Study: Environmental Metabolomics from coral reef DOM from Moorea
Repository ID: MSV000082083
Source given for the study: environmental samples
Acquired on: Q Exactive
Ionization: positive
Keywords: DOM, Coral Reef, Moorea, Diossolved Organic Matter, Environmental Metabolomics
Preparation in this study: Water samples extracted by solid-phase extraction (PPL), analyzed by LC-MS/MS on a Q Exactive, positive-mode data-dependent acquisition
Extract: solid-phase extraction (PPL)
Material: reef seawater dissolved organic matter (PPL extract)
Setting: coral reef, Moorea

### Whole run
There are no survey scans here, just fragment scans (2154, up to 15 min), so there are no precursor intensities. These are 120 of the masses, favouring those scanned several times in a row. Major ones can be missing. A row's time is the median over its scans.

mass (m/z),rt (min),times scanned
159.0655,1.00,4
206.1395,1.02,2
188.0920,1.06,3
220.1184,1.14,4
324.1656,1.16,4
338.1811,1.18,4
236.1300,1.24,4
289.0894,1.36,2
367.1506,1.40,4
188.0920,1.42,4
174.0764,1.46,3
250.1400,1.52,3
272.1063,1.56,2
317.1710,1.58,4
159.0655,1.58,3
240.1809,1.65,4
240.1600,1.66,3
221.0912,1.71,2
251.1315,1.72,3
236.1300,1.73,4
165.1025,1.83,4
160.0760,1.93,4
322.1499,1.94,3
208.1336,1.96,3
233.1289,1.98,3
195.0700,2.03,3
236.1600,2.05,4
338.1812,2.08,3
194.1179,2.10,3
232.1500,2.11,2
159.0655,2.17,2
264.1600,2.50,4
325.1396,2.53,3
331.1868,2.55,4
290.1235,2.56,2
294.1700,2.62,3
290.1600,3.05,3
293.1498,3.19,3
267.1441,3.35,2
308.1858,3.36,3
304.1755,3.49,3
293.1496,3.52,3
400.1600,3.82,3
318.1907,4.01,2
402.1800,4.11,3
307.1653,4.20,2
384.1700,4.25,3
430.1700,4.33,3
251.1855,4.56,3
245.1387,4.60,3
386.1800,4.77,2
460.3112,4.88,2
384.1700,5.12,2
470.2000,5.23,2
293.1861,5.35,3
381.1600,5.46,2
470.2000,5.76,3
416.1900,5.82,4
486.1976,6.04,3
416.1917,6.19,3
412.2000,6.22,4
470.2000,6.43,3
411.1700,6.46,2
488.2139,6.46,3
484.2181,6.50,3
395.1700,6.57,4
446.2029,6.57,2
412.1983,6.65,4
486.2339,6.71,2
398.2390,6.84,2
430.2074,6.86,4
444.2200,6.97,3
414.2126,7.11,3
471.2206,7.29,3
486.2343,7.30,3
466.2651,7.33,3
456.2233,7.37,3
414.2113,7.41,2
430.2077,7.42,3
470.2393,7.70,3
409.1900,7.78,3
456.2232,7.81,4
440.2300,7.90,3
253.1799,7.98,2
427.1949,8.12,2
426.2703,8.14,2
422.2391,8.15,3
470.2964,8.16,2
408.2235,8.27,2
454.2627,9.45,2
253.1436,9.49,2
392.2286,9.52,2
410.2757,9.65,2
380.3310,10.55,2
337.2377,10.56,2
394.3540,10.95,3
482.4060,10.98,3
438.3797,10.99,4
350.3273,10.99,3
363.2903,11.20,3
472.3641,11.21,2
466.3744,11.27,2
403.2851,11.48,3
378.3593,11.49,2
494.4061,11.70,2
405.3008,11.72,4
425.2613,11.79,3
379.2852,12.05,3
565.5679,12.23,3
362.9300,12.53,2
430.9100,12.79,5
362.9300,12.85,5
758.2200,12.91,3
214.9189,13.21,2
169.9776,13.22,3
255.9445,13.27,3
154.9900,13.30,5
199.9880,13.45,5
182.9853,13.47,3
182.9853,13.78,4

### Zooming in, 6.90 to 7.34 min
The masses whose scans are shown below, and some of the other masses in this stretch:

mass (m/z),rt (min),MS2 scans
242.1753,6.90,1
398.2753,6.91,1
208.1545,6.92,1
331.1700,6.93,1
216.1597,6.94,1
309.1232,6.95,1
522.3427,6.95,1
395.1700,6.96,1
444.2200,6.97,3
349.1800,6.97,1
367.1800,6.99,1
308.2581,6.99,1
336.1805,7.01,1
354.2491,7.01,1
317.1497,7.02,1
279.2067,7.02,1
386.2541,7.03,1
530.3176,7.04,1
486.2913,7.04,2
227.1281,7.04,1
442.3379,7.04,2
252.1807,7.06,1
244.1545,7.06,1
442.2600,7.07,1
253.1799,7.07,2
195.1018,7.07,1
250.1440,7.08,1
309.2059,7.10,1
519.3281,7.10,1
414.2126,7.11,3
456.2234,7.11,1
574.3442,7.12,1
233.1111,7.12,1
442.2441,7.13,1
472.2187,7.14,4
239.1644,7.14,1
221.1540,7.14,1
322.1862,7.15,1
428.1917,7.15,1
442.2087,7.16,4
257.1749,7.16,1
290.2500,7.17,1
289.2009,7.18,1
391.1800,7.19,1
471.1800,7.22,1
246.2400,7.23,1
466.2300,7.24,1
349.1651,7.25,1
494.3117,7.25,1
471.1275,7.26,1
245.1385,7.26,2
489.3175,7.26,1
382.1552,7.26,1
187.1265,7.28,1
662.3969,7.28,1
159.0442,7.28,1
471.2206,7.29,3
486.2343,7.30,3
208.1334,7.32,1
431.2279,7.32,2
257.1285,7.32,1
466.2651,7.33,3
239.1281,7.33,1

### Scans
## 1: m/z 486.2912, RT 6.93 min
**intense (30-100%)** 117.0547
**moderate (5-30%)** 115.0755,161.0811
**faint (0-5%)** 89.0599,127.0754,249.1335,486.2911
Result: Likely formula C21H40O11 ([M+NH4]+, ion C21H44NO11+). Confidence 0.96. Class: Carboxylic acids and derivatives.
Structure candidates, most likely first:
  C=COCCOCCOCCOCCOCCOCCOCCOCCOCC(=O)OC as [M+NH4]+ 50%
  COC(=O)COCCOCCOCCOCCOCCOCCOCCOCCOCCN as [M+H]+ 5%
  something else 45%
Fragment ions:
  486.2911 = C21H44NO11+ precursor
  161.0811 = C7H13O4+
  117.0547 = C5H9O3+
  115.0755 = C6H11O2+

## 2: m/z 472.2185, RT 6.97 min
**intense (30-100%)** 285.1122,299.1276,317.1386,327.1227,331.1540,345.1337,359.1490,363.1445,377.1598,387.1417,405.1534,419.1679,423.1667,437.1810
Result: Composition C22H34NO10+; not identified further. Confidence 0.99.
Fragment ions:
  437.1810 = C22H29O9+ loss of H2O + NH3
  423.1667 = C21H27O9+
  377.1598 = C20H25O7+
  363.1445 = C19H23O7+
  359.1490 = C20H23O6+
  345.1337 = C19H21O6+
  331.1540 = C19H23O5+
  327.1227 = C19H19O5+

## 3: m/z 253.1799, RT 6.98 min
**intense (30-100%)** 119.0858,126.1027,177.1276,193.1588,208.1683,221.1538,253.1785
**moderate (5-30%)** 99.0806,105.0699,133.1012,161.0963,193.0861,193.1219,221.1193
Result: Likely formula C15H24O3 ([M+H]+, ion C15H25O3+). Confidence 0.88.
Fragment ions:
  253.1785 = C15H25O3+ precursor
  221.1538 = C14H21O2+ loss of CH4O
  193.1588 = C13H21O+ loss of C2H4O2
  193.1219 = C12H17O2+ loss of C3H8O
  177.1276 = C12H17O+ loss of C3H8O2
  133.1012 = C10H13+
  119.0858 = C9H11+
  105.0699 = C8H9+
  99.0806 = C6H11O+

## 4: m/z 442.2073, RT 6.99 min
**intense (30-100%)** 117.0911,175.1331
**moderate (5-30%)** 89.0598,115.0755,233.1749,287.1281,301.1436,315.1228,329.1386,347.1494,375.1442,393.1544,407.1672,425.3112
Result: Likely formula C21H28O9 ([M+NH4]+, ion C21H32NO9+). Confidence 0.89.
Fragment ions:
  393.1544 = C20H25O8+
  375.1442 = C20H23O7+
  347.1494 = C19H23O6+
  329.1386 = C19H21O5+
  315.1228 = C18H19O5+
  301.1436 = C18H21O4+
  233.1749 = C12H25O4+
  175.1331 = C9H19O3+
  117.0911 = C6H13O2+
  115.0755 = C6H11O2+
  89.0598 = C4H9O2+

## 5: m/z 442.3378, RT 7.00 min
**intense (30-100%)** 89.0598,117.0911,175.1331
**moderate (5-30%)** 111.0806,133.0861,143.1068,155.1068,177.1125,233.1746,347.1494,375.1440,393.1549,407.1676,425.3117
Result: Likely formula C21H44O8 ([M+NH4]+, ion C21H48NO8+). Confidence 0.94. Class: Organooxygen compounds.
Fragment ions:
  425.3117 = C21H45O8+ loss of NH3
  233.1746 = C12H25O4+
  177.1125 = C8H17O4+
  175.1331 = C9H19O3+
  155.1068 = C9H15O2+
  143.1068 = C8H15O2+
  133.0861 = C6H13O3+
  117.0911 = C6H13O2+
  111.0806 = C7H11O+
  89.0598 = C4H9O2+

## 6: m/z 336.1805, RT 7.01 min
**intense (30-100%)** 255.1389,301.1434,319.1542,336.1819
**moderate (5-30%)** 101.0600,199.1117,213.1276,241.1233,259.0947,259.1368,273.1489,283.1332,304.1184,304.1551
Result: Likely formula C18H22O5 ([M+NH4]+, ion C18H26NO5+). Confidence 0.94.
Fragment ions:
  336.1819 = C18H26NO5+ precursor
  319.1542 = C18H23O5+ loss of NH3
  304.1551 = C17H22NO4+ loss of CH4O
  301.1434 = C18H21O4+ loss of H2O + NH3
  283.1332 = C18H19O3+ loss of 2 H2O + NH3
  273.1489 = C17H21O3+ loss of CH5NO2
  255.1389 = C17H19O2+
  241.1233 = C16H17O2+
  213.1276 = C15H17O+
  199.1117 = C14H15O+
  101.0600 = C5H9O2+

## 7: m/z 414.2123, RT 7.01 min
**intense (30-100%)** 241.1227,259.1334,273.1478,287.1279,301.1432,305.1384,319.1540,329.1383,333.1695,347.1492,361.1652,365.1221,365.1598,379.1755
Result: Likely formula C20H28O8 ([M+NH4]+, ion C20H32NO8+). Confidence 1.00.
Fragment ions:
  379.1755 = C20H27O7+ loss of H2O + NH3
  365.1598 = C19H25O7+
  361.1652 = C20H25O6+ loss of 2 H2O + NH3
  347.1492 = C19H23O6+
  333.1695 = C19H25O5+
  329.1383 = C19H21O5+
  319.1540 = C18H23O5+
  305.1384 = C17H21O5+
  301.1432 = C18H21O4+
  287.1279 = C17H19O4+

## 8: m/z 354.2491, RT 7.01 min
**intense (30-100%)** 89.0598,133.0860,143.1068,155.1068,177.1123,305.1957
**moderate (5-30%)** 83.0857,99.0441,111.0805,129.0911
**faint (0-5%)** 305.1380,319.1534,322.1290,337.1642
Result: Likely formula C16H32O7 ([M+NH4]+, ion C16H36NO7+). Confidence 1.00.
Fragment ions:
  305.1957 = C15H29O6+
  177.1123 = C8H17O4+
  155.1068 = C9H15O2+
  143.1068 = C8H15O2+
  133.0860 = C6H13O3+
  129.0911 = C7H13O2+
  111.0805 = C7H11O+
  99.0441 = C5H7O2+
  89.0598 = C4H9O2+
  83.0857 = C6H11+

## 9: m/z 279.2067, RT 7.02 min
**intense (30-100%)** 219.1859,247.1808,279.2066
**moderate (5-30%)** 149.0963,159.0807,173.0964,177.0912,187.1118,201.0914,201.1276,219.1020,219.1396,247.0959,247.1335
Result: Best ion formula, uncertain: C16H27N2O2+. A better scan would help confirm this. Confidence 0.66.
Fragment ions:
  279.2066 = C16H27N2O2+ precursor
  247.1808 = C15H23N2O+ loss of CH4O
  219.1859 = C14H23N2+ loss of C2H4O2
  201.1276 = C14H17O+
  187.1118 = C13H15O+
  177.0912 = C11H13O2+
  149.0963 = C10H13O+

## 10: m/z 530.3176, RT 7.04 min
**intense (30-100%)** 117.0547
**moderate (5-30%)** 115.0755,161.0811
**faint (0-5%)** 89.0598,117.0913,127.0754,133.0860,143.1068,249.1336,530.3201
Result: Likely formula C23H44O12 ([M+NH4]+, ion C23H48NO12+). Confidence 0.95. Class: Carboxylic acids and derivatives.
Structure candidates, most likely first:
  C=COCCOCCOCCOCCOCCOCCOCCOCCOCCOCC(=O)OC as [M+NH4]+ 39%
  COC(=O)COCCOCCOCCOCCOCCOCCOCCOCCOCCOCCN as [M+H]+ 3%
  COC(=O)COCCOCCOCCOCCOCCOCCOCCOCC(=O)OC(C)(C)C as [M+NH4]+ 3%
  something else 55%
Fragment ions:
  530.3201 = C23H48NO12+ precursor
  161.0811 = C7H13O4+
  117.0547 = C5H9O3+
  115.0755 = C6H11O2+

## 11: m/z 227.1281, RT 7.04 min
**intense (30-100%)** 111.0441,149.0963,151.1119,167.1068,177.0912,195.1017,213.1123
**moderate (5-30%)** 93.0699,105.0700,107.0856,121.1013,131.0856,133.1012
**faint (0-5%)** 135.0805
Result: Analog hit: Methyl jasmonate | CCC=CCC1C(=O)CCC1CC(=O)OC | [M+H]+ | delta +1.9793 | +O -CH2. Formula C12H18O4, [M+H]+. The formula is firmer than the structure.
Fragment ions:
  195.1017 = C11H15O3+ loss of CH4O
  177.0912 = C11H13O2+
  167.1068 = C10H15O2+ loss of C2H4O2
  151.1119 = C10H15O+ loss of C2H4O3
  149.0963 = C10H13O+ loss of C2H6O3
  135.0805 = C9H11O+ loss of C3H8O3
  133.1012 = C10H13+ loss of C2H6O4
  131.0856 = C10H11+
  121.1013 = C9H13+
  111.0441 = C6H7O2+
  107.0856 = C8H11+
  105.0700 = C8H9+
  93.0699 = C7H9+

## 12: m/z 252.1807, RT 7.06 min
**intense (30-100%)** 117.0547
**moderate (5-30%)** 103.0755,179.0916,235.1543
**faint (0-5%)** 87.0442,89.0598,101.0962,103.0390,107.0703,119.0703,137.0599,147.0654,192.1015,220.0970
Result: Composition C11H26NO5+; not identified further. Confidence 1.00. Class: Carboxylic acids and derivatives.
Fragment ions:
  235.1543 = C11H23O5+ loss of NH3
  179.0916 = C7H15O5+ loss of C4H11N
  117.0547 = C5H9O3+
  103.0755 = C5H11O2+

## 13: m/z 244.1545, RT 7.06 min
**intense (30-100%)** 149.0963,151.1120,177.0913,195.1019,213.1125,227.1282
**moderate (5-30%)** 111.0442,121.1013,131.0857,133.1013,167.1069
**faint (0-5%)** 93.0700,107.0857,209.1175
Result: Comes out with scan 11, and together they fit one molecule, C12H18O4, as [M+H]+ there and [M+NH4]+ here. That would make the ion C12H22NO4+.
Fragment ions:
  227.1282 = C12H19O4+ loss of NH3
  213.1125 = C11H17O4+ loss of CH5N
  209.1175 = C12H17O3+ loss of H2O + NH3
  195.1019 = C11H15O3+
  177.0913 = C11H13O2+
  167.1069 = C10H15O2+ loss of C2H7NO2
  151.1120 = C10H15O+ loss of C2H7NO3
  149.0963 = C10H13O+
  133.1013 = C10H13+
  131.0857 = C10H11+
  121.1013 = C9H13+
  111.0442 = C6H7O2+
  107.0857 = C8H11+

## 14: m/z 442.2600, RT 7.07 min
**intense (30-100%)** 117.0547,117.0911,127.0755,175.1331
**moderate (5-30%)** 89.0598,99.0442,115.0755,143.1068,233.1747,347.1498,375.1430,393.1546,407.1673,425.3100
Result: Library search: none. Candidate ion formulas, none certain: C26H36NO5+ 0.62. Under C26H36NO5+: fragments: 233.1747 C12H25O4+, 175.1331 C9H19O3+, 143.1068 C8H15O2+, 127.0755 C7H11O2+, 117.0911 C6H13O2+, 117.0547 C5H9O3+, 115.0755 C6H11O2+, 99.0442 C5H7O2+.

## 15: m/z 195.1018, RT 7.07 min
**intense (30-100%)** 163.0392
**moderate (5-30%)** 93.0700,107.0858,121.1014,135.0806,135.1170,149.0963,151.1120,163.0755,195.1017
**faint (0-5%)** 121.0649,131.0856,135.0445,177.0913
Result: Likely formula C11H14O3 ([M+H]+, ion C11H15O3+). Much of the strong signal is not assigned to this ion.

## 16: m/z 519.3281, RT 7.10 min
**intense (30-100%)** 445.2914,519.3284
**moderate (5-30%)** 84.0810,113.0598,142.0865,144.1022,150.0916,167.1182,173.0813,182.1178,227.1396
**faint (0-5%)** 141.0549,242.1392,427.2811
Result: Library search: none. Candidate ion formulas, none certain: C25H47N2O9+ 0.67. Under C25H47N2O9+: assigned ions: 445.2914 C22H41N2O7+, 427.2811 C22H39N2O6+, 242.1392 C12H20NO4+, 227.1396 C11H19N2O3+, 182.1178 C10H16NO2+, 173.0813 C8H13O4+, 167.1182 C9H15N2O+, 150.0916 C9H12NO+, 144.1022 C7H14NO2+, 142.0865 C7H12NO2+, 141.0549 C7H9O3+, 113.0598 C6H9O2+, 84.0810 C5H10N+.

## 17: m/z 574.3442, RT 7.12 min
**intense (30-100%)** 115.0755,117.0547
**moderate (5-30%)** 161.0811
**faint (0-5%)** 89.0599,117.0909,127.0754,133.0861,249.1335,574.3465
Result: Likely formula C25H48O13 ([M+NH4]+, ion C25H52NO13+). Confidence 0.97. Class: Carboxylic acids and derivatives.
Structure candidates, most likely first:
  C=COCCOCCOCCOCCOCCOCCOCCOCCOCCOCCOCC(=O)OC as [M+NH4]+ 42%
  CCCC(=O)OCCOCCOCCOCCOCCOCCOCCOCCOCCOCC(=O)OC as [M+NH4]+ 8%
  C=COCCOCCOCCOCCOCCOCCOCCOCCOCCOCCOCCC(=O)O as [M+NH4]+ 8%
  COC(=O)COCCOCCOCCOCCOCCOCCOCCOCCOCC(=O)OC(C)(C)C as [M+NH4]+ 4%
  COC(=O)COCCOCCOCCOCCOCCOCCOCCOCCOCCOCCOCCN as [M+H]+ 4%
  something else 34%
Fragment ions:
  574.3465 = C25H52NO13+ precursor
  161.0811 = C7H13O4+
  117.0547 = C5H9O3+
  115.0755 = C6H11O2+

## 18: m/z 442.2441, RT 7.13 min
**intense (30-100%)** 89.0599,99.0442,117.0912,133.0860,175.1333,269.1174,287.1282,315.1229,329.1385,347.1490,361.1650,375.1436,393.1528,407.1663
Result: Likely formula C22H32O8 ([M+NH4]+, ion C22H36NO8+). Confidence 0.98.
Fragment ions:
  361.1650 = C20H25O6+
  347.1490 = C19H23O6+
  329.1385 = C19H21O5+
  175.1333 = C9H19O3+
  133.0860 = C6H13O3+
  117.0912 = C6H13O2+
  99.0442 = C5H7O2+
  89.0599 = C4H9O2+

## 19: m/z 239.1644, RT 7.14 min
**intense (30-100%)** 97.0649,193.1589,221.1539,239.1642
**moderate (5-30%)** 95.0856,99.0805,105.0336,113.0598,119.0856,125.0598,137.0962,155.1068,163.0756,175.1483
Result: Composition C14H23O3+; not identified further. Confidence 1.00.
Fragment ions:
  239.1642 = C14H23O3+ precursor
  221.1539 = C14H21O2+ loss of H2O
  193.1589 = C13H21O+ loss of CH2O2
  175.1483 = C13H19+ loss of CH2O2 + H2O
  155.1068 = C9H15O2+ loss of C5H8O
  137.0962 = C9H13O+
  125.0598 = C7H9O2+
  119.0856 = C9H11+
  113.0598 = C6H9O2+
  105.0336 = C7H5O+
  99.0805 = C6H11O+
  97.0649 = C6H9O+
  95.0856 = C7H11+

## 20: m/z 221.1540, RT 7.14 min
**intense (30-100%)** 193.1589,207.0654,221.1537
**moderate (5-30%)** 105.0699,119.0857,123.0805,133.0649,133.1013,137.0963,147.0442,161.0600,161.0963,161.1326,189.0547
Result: Composition C14H21O2+; not identified further. Confidence 1.00.
Fragment ions:
  221.1537 = C14H21O2+ precursor
  193.1589 = C13H21O+ loss of CO
  161.1326 = C12H17+ loss of C2H4O2
  161.0963 = C11H13O+ loss of C3H8O
  137.0963 = C9H13O+ loss of C5H8O
  133.1013 = C10H13+ loss of C4H8O2
  133.0649 = C9H9O+ loss of C5H12O
  123.0805 = C8H11O+ loss of C6H10O
  119.0857 = C9H11+
  105.0699 = C8H9+

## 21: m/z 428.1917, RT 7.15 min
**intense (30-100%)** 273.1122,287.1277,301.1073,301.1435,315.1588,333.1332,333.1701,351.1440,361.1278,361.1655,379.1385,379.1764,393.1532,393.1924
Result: Likely formula C20H26O9 ([M+NH4]+, ion C20H30NO9+). Confidence 0.96.
Fragment ions:
  379.1385 = C19H23O8+
  361.1278 = C19H21O7+
  351.1440 = C18H23O7+ loss of C2H7NO2
  333.1701 = C19H25O5+ loss of CH5NO4
  333.1332 = C18H21O6+
  315.1588 = C19H23O4+
  301.1435 = C18H21O4+
  301.1073 = C17H17O5+
  287.1277 = C17H19O4+

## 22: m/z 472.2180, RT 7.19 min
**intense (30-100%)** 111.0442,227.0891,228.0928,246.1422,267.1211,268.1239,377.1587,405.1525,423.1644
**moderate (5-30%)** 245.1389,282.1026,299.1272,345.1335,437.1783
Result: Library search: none. No formula scored well. By mass alone: 111.0442 C6H7O2+.

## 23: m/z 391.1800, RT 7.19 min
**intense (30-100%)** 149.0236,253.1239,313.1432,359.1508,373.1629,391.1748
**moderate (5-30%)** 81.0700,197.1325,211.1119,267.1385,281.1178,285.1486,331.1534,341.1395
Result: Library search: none. No formula scored well. By mass alone: 81.0700 C6H9+.

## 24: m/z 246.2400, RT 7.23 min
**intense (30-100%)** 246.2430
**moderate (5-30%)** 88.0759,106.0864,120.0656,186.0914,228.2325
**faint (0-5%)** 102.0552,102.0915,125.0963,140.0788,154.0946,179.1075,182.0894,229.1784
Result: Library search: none. No formula scored well.

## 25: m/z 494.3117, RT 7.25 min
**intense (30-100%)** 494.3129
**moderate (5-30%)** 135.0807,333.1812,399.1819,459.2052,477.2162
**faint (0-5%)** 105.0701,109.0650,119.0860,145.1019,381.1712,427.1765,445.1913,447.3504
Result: Best ion formula, uncertain: C27H44NO7+. Confidence 0.59.
Fragment ions:
  494.3129 = C27H44NO7+ precursor
  145.1019 = C11H13+
  135.0807 = C9H11O+
  119.0860 = C9H11+
  109.0650 = C7H9O+
  105.0701 = C8H9+

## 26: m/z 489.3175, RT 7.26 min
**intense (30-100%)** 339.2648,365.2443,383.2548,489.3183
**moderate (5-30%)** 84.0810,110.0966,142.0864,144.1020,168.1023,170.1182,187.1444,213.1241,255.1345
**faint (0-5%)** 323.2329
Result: Best ion formula, uncertain: C24H45N2O8+. Confidence 0.54.
Fragment ions:
  489.3183 = C24H45N2O8+ precursor
  383.2548 = C20H35N2O5+
  339.2648 = C19H35N2O3+
  323.2329 = C18H31N2O3+
  255.1345 = C12H19N2O4+
  213.1241 = C10H17N2O3+
  187.1444 = C9H19N2O2+
  170.1182 = C9H16NO2+
  168.1023 = C9H14NO2+
  144.1020 = C7H14NO2+
  142.0864 = C7H12NO2+
  110.0966 = C7H12N+
  84.0810 = C5H10N+

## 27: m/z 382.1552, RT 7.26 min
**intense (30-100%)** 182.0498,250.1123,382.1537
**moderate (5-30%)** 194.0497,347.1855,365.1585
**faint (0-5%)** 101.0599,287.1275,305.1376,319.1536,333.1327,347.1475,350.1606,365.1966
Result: [M+H]+ of C16H23N5O4S; best candidate, uncertain: CSc1nc(NCC=C(C)C)c2ncn(C3OC(CO)C(O)C3O)c2n1. Confidence 0.67.
Structure candidates for C16H23N5O4S [M+H]+, most likely first:
  CSc1nc(NCC=C(C)C)c2ncn(C3OC(CO)C(O)C3O)c2n1 67%
  something else 33%
Fragment ions:
  382.1537 = C16H24N5O4S+ precursor
  250.1123 = C11H16N5S+
  194.0497 = C7H8N5S+
  182.0498 = C6H8N5S+

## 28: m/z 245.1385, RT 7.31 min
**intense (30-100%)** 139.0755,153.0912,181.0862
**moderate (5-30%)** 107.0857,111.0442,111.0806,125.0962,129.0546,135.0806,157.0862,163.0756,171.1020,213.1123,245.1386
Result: Composition C12H21O5+; not identified further. Confidence 0.98.
Fragment ions:
  245.1386 = C12H21O5+ precursor
  213.1123 = C11H17O4+ loss of CH4O
  181.0862 = C10H13O3+
  171.1020 = C9H15O3+ loss of C3H6O2
  163.0756 = C10H11O2+
  157.0862 = C8H13O3+ loss of C4H8O2
  153.0912 = C9H13O2+ loss of C3H8O3
  139.0755 = C8H11O2+
  135.0806 = C9H11O+
  129.0546 = C6H9O3+
  125.0962 = C8H13O+
  111.0806 = C7H11O+
  111.0442 = C6H7O2+
  107.0857 = C8H11+

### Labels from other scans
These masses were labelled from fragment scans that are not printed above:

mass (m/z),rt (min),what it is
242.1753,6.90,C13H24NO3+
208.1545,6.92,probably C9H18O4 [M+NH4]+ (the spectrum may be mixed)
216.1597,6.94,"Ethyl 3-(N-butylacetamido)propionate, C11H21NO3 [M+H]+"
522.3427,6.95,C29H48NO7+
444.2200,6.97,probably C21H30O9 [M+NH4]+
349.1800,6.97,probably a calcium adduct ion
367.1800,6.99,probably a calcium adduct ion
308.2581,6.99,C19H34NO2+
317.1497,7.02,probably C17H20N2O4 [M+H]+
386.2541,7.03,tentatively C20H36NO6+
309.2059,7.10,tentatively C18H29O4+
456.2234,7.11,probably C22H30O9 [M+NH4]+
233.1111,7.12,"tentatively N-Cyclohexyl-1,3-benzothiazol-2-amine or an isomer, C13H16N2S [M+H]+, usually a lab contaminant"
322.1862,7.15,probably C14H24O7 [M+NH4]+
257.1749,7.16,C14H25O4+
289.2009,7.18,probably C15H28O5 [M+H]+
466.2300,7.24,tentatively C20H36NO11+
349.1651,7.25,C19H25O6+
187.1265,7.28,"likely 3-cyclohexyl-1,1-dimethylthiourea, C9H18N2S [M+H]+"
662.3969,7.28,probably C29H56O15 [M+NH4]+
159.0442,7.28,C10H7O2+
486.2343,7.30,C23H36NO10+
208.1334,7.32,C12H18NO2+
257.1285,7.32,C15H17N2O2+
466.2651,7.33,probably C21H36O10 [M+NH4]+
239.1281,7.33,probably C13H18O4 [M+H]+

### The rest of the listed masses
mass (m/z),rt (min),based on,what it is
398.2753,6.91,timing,probably [2M+NH4]+ of the molecule that gives 208.1545 (C9H18O4)
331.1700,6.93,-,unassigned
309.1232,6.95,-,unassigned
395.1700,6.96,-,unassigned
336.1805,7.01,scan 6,probably C18H22O5 [M+NH4]+
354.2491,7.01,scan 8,probably C16H32O7 [M+NH4]+
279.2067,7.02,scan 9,tentatively C16H27N2O2+
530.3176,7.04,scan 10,"probably C23H44O12 [M+NH4]+, in a PEG-type series, so probably a contaminant"
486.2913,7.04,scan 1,"probably C21H40O11 [M+NH4]+, in a PEG-type series, so probably a contaminant"
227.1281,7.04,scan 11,probably C12H18O4 [M+H]+
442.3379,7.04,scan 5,probably C21H44O8 [M+NH4]+
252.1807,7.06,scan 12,C11H26NO5+
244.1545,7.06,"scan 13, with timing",probably [M+NH4]+ of the molecule that gives 227.1281 (C12H18O4)
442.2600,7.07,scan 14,unassigned
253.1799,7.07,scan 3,probably C15H24O3 [M+H]+
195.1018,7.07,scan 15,probably C11H14O3 [M+H]+ (the spectrum may be mixed)
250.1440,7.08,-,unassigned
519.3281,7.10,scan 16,unassigned
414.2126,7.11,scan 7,probably C20H28O8 [M+NH4]+
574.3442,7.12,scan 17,"probably C25H48O13 [M+NH4]+, in a PEG-type series, so probably a contaminant"
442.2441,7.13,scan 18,probably C22H32O8 [M+NH4]+
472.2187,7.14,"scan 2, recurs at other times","C22H34NO10+ (perhaps background, or a peak's tail)"
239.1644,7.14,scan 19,C14H23O3+
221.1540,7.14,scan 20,C14H21O2+
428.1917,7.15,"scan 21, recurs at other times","probably C20H26O9 [M+NH4]+ (perhaps background, or a peak's tail)"
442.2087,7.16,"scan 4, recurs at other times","probably C21H28O9 [M+NH4]+ (perhaps background, or a peak's tail)"
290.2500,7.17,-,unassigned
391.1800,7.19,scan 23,unassigned
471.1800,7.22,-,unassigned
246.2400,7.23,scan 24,unassigned
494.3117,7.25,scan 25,tentatively C27H44NO7+
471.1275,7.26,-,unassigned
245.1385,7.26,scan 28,C12H21O5+
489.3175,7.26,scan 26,tentatively C24H45N2O8+
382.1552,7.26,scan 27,"tentatively CSc1nc(NCC=C(C)C)c2ncn(C3OC(CO)C(O)C3O)c2n1, C16H23N5O4S [M+H]+"
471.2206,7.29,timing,probably [M+Na]+ of the molecule that gives 466.2651 (C21H36O10)
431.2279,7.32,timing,probably [M+H-H2O]+ of the molecule that gives 466.2651 (C21H36O10)

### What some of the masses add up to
- At 6.92 min, 2 masses probably come from one molecule, C9H18O4: 208.1545 [M+NH4]+ and 398.2753 [2M+NH4]+.
- At 7.04 min, 2 masses probably come from one molecule, C12H18O4: 227.1281 [M+H]+ and 244.1545 [M+NH4]+.
- At 7.33 min, 3 masses probably come from one molecule, C21H36O10: 466.2651 [M+NH4]+, 471.2206 [M+Na]+ and 431.2279 [M+H-H2O]+.